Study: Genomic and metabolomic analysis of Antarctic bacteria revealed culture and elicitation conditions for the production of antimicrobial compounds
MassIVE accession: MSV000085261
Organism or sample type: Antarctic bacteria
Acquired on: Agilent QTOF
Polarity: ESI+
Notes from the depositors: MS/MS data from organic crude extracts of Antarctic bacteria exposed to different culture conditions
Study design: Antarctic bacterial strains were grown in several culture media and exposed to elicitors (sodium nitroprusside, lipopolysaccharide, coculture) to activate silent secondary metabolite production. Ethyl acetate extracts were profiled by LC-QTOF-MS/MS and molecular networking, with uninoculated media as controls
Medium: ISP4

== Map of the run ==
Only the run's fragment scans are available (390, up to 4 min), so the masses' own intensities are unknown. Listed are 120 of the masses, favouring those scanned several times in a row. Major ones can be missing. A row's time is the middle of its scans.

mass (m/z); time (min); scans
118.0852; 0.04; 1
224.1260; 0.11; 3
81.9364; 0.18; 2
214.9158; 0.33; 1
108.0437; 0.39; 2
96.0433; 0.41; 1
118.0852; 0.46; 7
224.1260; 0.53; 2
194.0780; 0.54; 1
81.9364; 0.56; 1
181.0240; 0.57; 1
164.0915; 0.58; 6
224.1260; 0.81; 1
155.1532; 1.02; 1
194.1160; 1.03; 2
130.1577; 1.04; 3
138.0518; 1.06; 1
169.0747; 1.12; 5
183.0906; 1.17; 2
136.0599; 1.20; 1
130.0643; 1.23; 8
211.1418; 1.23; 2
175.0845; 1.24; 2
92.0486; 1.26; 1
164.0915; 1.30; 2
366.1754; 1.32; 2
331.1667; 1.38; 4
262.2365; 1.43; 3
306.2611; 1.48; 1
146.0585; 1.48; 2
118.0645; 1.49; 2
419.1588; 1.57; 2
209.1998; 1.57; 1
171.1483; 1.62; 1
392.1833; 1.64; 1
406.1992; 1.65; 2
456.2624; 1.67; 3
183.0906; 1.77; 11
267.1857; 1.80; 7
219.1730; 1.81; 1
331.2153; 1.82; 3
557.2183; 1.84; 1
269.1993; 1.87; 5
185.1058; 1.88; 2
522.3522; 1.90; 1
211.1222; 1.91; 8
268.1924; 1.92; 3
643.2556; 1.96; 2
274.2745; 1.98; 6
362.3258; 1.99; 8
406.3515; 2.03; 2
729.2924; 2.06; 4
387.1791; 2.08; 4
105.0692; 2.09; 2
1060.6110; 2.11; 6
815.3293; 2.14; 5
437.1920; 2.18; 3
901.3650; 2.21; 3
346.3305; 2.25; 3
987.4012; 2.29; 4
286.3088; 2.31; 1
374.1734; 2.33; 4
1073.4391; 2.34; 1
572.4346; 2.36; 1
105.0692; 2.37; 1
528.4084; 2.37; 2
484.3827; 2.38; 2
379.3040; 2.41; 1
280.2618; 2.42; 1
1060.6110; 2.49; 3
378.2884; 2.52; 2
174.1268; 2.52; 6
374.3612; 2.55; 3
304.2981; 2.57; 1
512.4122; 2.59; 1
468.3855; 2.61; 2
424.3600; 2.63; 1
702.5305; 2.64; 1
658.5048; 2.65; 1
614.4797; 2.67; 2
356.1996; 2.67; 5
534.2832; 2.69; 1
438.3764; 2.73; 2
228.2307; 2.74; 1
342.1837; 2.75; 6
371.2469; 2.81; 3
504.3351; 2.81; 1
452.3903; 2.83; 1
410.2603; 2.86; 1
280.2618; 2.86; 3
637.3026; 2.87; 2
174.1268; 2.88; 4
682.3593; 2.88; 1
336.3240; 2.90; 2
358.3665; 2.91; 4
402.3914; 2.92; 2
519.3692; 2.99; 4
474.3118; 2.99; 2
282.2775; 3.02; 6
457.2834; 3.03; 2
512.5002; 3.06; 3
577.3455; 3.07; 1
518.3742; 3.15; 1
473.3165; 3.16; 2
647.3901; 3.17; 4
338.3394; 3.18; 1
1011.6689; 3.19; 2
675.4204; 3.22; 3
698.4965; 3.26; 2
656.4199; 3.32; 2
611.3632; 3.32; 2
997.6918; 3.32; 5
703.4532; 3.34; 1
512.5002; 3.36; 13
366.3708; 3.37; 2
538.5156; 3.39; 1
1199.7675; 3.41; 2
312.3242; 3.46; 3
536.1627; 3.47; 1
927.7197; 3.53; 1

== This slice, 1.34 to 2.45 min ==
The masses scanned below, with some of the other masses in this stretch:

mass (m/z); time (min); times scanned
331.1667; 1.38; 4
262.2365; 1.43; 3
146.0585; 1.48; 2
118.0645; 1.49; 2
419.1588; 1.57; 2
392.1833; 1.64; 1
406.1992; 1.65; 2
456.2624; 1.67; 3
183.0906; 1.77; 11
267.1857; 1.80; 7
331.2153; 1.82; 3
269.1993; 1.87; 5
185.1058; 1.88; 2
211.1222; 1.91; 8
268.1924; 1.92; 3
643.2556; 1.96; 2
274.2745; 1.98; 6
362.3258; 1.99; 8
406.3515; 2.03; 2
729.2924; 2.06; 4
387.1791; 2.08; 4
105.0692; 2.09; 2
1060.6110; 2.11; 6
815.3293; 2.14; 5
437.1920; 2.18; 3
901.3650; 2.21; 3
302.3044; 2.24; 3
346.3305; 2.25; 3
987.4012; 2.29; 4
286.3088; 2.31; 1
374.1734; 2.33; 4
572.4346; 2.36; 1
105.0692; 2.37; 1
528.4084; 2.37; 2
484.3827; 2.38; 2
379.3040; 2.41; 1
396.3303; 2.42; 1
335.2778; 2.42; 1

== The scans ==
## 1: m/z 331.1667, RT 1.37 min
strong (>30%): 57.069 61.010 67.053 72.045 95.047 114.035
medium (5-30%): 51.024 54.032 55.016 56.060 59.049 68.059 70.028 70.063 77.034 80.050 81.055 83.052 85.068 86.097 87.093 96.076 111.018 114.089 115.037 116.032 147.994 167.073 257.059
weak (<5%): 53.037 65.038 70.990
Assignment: Small ions: 116.032 C4H6NO3+, 87.093 C4H11N2+, 86.097 C5H12N+, 80.050 C5H6N+, 72.045 C3H6NO+, 70.028 C3H4NO+, 59.049 C3H7O+, 57.069 C4H9+, 55.016 C3H3O+, 54.032 C3H4N+.

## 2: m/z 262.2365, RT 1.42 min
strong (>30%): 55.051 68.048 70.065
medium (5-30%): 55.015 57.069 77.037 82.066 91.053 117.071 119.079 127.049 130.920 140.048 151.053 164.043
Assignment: Likely formula C14H31NO3 ([M+H]+, ion C14H32NO3+). A better scan would help confirm this. (p = 0.83).
Annotated peaks: 57.069: C4H9+ | 68.048: C4H6N+ | 70.065: C4H8N+ | 77.037: C6H5+ | 82.066: C5H8N+ | 91.053: C7H7+

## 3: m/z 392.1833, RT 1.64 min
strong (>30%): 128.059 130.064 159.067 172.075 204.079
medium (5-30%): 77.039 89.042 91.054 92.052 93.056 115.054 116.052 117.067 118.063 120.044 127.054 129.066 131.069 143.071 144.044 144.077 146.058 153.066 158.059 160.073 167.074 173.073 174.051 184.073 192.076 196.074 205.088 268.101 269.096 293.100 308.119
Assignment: Ranked ion formulas (unconfirmed): C24H26NO4+ 0.75. Assuming C24H26NO4+: fragments: 204.079 C15H10N+, 196.074 C13H10NO+, 172.075 C11H10NO+, 158.059 C10H8NO+, 146.058 C9H8NO+, 144.044 C9H6NO+, 143.071 C7H11O3+, 130.064 C9H8N+, 127.054 C10H7+, 120.044 C7H6NO+, 118.063 C8H8N+, 115.054 C9H7+, 93.056 C3H9O3+, 91.054 C7H7+, 77.039 C6H5+.

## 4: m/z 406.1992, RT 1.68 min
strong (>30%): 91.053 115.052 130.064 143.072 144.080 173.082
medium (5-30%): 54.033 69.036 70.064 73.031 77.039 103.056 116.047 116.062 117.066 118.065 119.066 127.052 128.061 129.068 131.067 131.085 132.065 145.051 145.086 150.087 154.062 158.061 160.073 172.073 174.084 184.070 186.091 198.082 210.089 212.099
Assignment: Small ions: 144.080 C10H10N+, 77.039 C6H5+, 70.064 C4H8N+, 54.033 C3H4N+.

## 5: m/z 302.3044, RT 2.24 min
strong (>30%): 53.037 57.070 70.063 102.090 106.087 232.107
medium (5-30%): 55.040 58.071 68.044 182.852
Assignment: Likely formula C18H39NO2 ([M+H]+, ion C18H40NO2+). (p = 0.89).
Annotated peaks: 53.037: C4H5+ | 57.070: C4H9+ | 102.090: C5H12NO+ | 106.087: C4H12NO2+ loss of C14H28
Structure candidates, most likely first: 2,2'-(Tetradecylimino)diethanol, CCCCCCCCCCCCCCN(CCO)CCO as [M+H]+, p=0.20 | ethyl hexadecanoate, CCCCCCCCCCCCCCCC(=O)OCC as [M+NH4]+, p=0.06 | something else, p=0.74

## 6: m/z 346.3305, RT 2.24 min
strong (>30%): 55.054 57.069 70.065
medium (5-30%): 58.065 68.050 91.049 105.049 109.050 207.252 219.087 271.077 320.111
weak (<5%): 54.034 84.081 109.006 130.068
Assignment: Likely formula C20H43NO3 ([M+H]+, ion C20H44NO3+). (p = 0.75).
Annotated peaks: 54.034: C3H4N+ | 55.054: C4H7+ | 57.069: C4H9+ | 58.065: C3H8N+ | 68.050: C4H6N+ | 70.065: C4H8N+ | 84.081: C5H10N+
Structure candidates for C20H43NO3 [M+H]+, most likely first: 2-[2-(2-hydroxyethoxy)ethyl-tetradecylamino]ethanol, CCCCCCCCCCCCCCN(CCO)CCOCCO, p=0.43 | 2-[2-hydroxyethyl(2-tetradecoxyethyl)amino]ethanol, CCCCCCCCCCCCCCOCCN(CCO)CCO, p=0.13 | something else, p=0.44

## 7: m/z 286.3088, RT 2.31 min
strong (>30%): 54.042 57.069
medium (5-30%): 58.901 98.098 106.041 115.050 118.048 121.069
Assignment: Tentative composition C18H40NO+. A better scan would help confirm this. (p = 0.81).
Annotated peaks: 57.069: C4H9+

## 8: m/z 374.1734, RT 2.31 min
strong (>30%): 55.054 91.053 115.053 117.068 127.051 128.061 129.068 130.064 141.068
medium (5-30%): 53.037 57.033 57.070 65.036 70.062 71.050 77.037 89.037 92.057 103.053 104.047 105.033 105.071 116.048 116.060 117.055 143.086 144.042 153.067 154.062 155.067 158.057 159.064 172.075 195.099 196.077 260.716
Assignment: Small ions: 143.086 C11H11+, 57.070 C4H9+, 57.033 C3H5O+, 55.054 C4H7+.

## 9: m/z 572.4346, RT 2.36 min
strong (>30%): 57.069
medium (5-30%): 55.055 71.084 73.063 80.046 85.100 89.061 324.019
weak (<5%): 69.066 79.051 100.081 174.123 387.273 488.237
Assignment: [M+NH4]+ of C28H58O10; a weak lead is CCCCCCCCCCOCCOCCOCCOCCOCCOCCOCCOCCOCCO or something close to it. (p = 0.54).
Annotated peaks: 55.055: C4H7+ | 57.069: C4H9+ | 71.084: C5H11+ | 85.100: C6H13+ | 89.061: C4H9O2+

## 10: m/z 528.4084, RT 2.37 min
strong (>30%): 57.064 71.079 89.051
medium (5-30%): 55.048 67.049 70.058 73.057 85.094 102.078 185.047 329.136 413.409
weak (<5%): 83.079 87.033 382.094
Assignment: Tentative composition C26H58NO9+. A better scan would help confirm this. Some main peaks are unassigned, so the spectrum may be mixed.

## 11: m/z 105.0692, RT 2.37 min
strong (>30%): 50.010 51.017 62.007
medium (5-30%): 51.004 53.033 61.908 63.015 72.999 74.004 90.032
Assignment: Ion formula C8H9+; adduct and structure open. Some main peaks are unassigned, so the spectrum may be mixed.

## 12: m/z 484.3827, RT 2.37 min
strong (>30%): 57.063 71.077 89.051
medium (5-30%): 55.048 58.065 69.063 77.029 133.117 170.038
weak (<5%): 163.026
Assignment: Tentative composition C24H54NO8+. A better scan would help confirm this. Some main peaks are unassigned, so the spectrum may be mixed.

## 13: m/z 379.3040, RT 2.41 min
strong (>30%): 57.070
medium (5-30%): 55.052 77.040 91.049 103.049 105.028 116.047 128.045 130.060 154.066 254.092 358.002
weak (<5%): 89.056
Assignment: Tentative composition C20H43O6+. This ion alone may not settle the call. (p = 0.72).
Annotated peaks: 55.052: C4H7+ | 57.070: C4H9+ | 77.040: C6H5+

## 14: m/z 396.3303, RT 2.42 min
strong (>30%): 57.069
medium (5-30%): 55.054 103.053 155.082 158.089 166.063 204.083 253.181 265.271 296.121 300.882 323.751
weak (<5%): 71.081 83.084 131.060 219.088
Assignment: Likely formula C20H42O6 ([M+NH4]+, ion C20H46NO6+). (p = 0.72). Class: Organooxygen compounds. A better scan would help confirm this.
Annotated peaks: 55.054: C4H7+ | 57.069: C4H9+ | 83.084: C6H11+ | 103.053: C8H7+
Structure candidates for C20H42O6 [M+NH4]+, most likely first: 2-[2-[2-[2-(2-decoxyethoxy)ethoxy]ethoxy]ethoxy]ethanol, CCCCCCCCCCOCCOCCOCCOCCOCCO, p=0.27 | CCCCCCC(C)CCOCCOCCOCCOCCOCCO, p=0.04 | something else, p=0.69

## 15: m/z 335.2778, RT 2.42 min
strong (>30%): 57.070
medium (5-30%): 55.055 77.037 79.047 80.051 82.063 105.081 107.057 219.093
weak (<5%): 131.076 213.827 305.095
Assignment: Likely formula C18H38O5 ([M+H]+, ion C18H39O5+). (p = 0.92). Class: Organooxygen compounds. A better scan would help confirm this.
Annotated peaks: 55.055: C4H7+ | 57.070: C4H9+ | 77.037: C6H5+
Structure candidates for C18H38O5 [M+H]+, most likely first: 2-[2-[2-(2-decoxyethoxy)ethoxy]ethoxy]ethanol, CCCCCCCCCCOCCOCCOCCOCCO, p=0.42 | 2-[2-[2-[2-(3-methylnonoxy)ethoxy]ethoxy]ethoxy]ethanol, CCCCCCC(C)CCOCCOCCOCCOCCO, p=0.05 | something else, p=0.53

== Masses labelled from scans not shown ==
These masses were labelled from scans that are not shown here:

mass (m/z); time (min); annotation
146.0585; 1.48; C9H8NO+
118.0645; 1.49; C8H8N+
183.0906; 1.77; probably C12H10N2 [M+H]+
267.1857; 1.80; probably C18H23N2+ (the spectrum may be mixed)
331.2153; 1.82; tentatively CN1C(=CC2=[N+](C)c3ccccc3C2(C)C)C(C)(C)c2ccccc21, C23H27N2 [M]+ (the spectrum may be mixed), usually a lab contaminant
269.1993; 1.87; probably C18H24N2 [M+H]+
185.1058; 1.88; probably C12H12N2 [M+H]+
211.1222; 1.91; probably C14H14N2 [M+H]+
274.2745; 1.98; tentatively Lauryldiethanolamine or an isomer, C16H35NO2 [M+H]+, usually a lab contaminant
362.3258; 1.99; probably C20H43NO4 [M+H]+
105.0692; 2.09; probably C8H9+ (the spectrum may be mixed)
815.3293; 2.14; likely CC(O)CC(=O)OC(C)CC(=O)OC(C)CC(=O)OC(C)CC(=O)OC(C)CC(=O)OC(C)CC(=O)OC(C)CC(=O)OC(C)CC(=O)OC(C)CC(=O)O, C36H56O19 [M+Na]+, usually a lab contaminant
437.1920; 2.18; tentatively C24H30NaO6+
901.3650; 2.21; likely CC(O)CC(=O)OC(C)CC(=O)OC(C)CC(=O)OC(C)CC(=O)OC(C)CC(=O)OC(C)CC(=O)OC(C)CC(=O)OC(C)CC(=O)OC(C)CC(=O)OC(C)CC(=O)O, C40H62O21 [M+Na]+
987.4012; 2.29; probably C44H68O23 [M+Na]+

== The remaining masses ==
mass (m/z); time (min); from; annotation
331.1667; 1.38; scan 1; unknown
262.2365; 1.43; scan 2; probably C14H31NO3 [M+H]+
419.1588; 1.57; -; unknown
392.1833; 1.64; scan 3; unknown
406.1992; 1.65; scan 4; unknown
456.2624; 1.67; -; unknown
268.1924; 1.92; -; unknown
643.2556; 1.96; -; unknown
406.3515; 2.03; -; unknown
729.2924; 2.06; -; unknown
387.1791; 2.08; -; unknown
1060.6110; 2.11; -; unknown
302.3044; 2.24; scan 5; probably C18H39NO2 [M+H]+
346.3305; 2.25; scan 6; probably C20H43NO3 [M+H]+
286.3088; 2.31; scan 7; tentatively C18H40NO+
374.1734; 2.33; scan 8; unknown
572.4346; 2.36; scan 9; tentatively CCCCCCCCCCOCCOCCOCCOCCOCCOCCOCCOCCOCCO or an isomer, C28H58O10 [M+NH4]+, usually a lab contaminant
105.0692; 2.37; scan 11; probably C8H9+ (the spectrum may be mixed)
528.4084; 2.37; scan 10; tentatively C26H58NO9+ (the spectrum may be mixed)
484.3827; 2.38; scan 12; tentatively C24H54NO8+ (the spectrum may be mixed)
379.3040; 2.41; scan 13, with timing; probably [M+H]+ of the molecule that gives 396.3303 (C20H42O6)
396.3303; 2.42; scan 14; probably C20H42O6 [M+NH4]+
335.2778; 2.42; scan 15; probably C18H38O5 [M+H]+

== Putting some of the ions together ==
- At 2.42 min, 2 masses probably come from one molecule, C20H42O6: 396.3303 [M+NH4]+ and 379.3040 [M+H]+.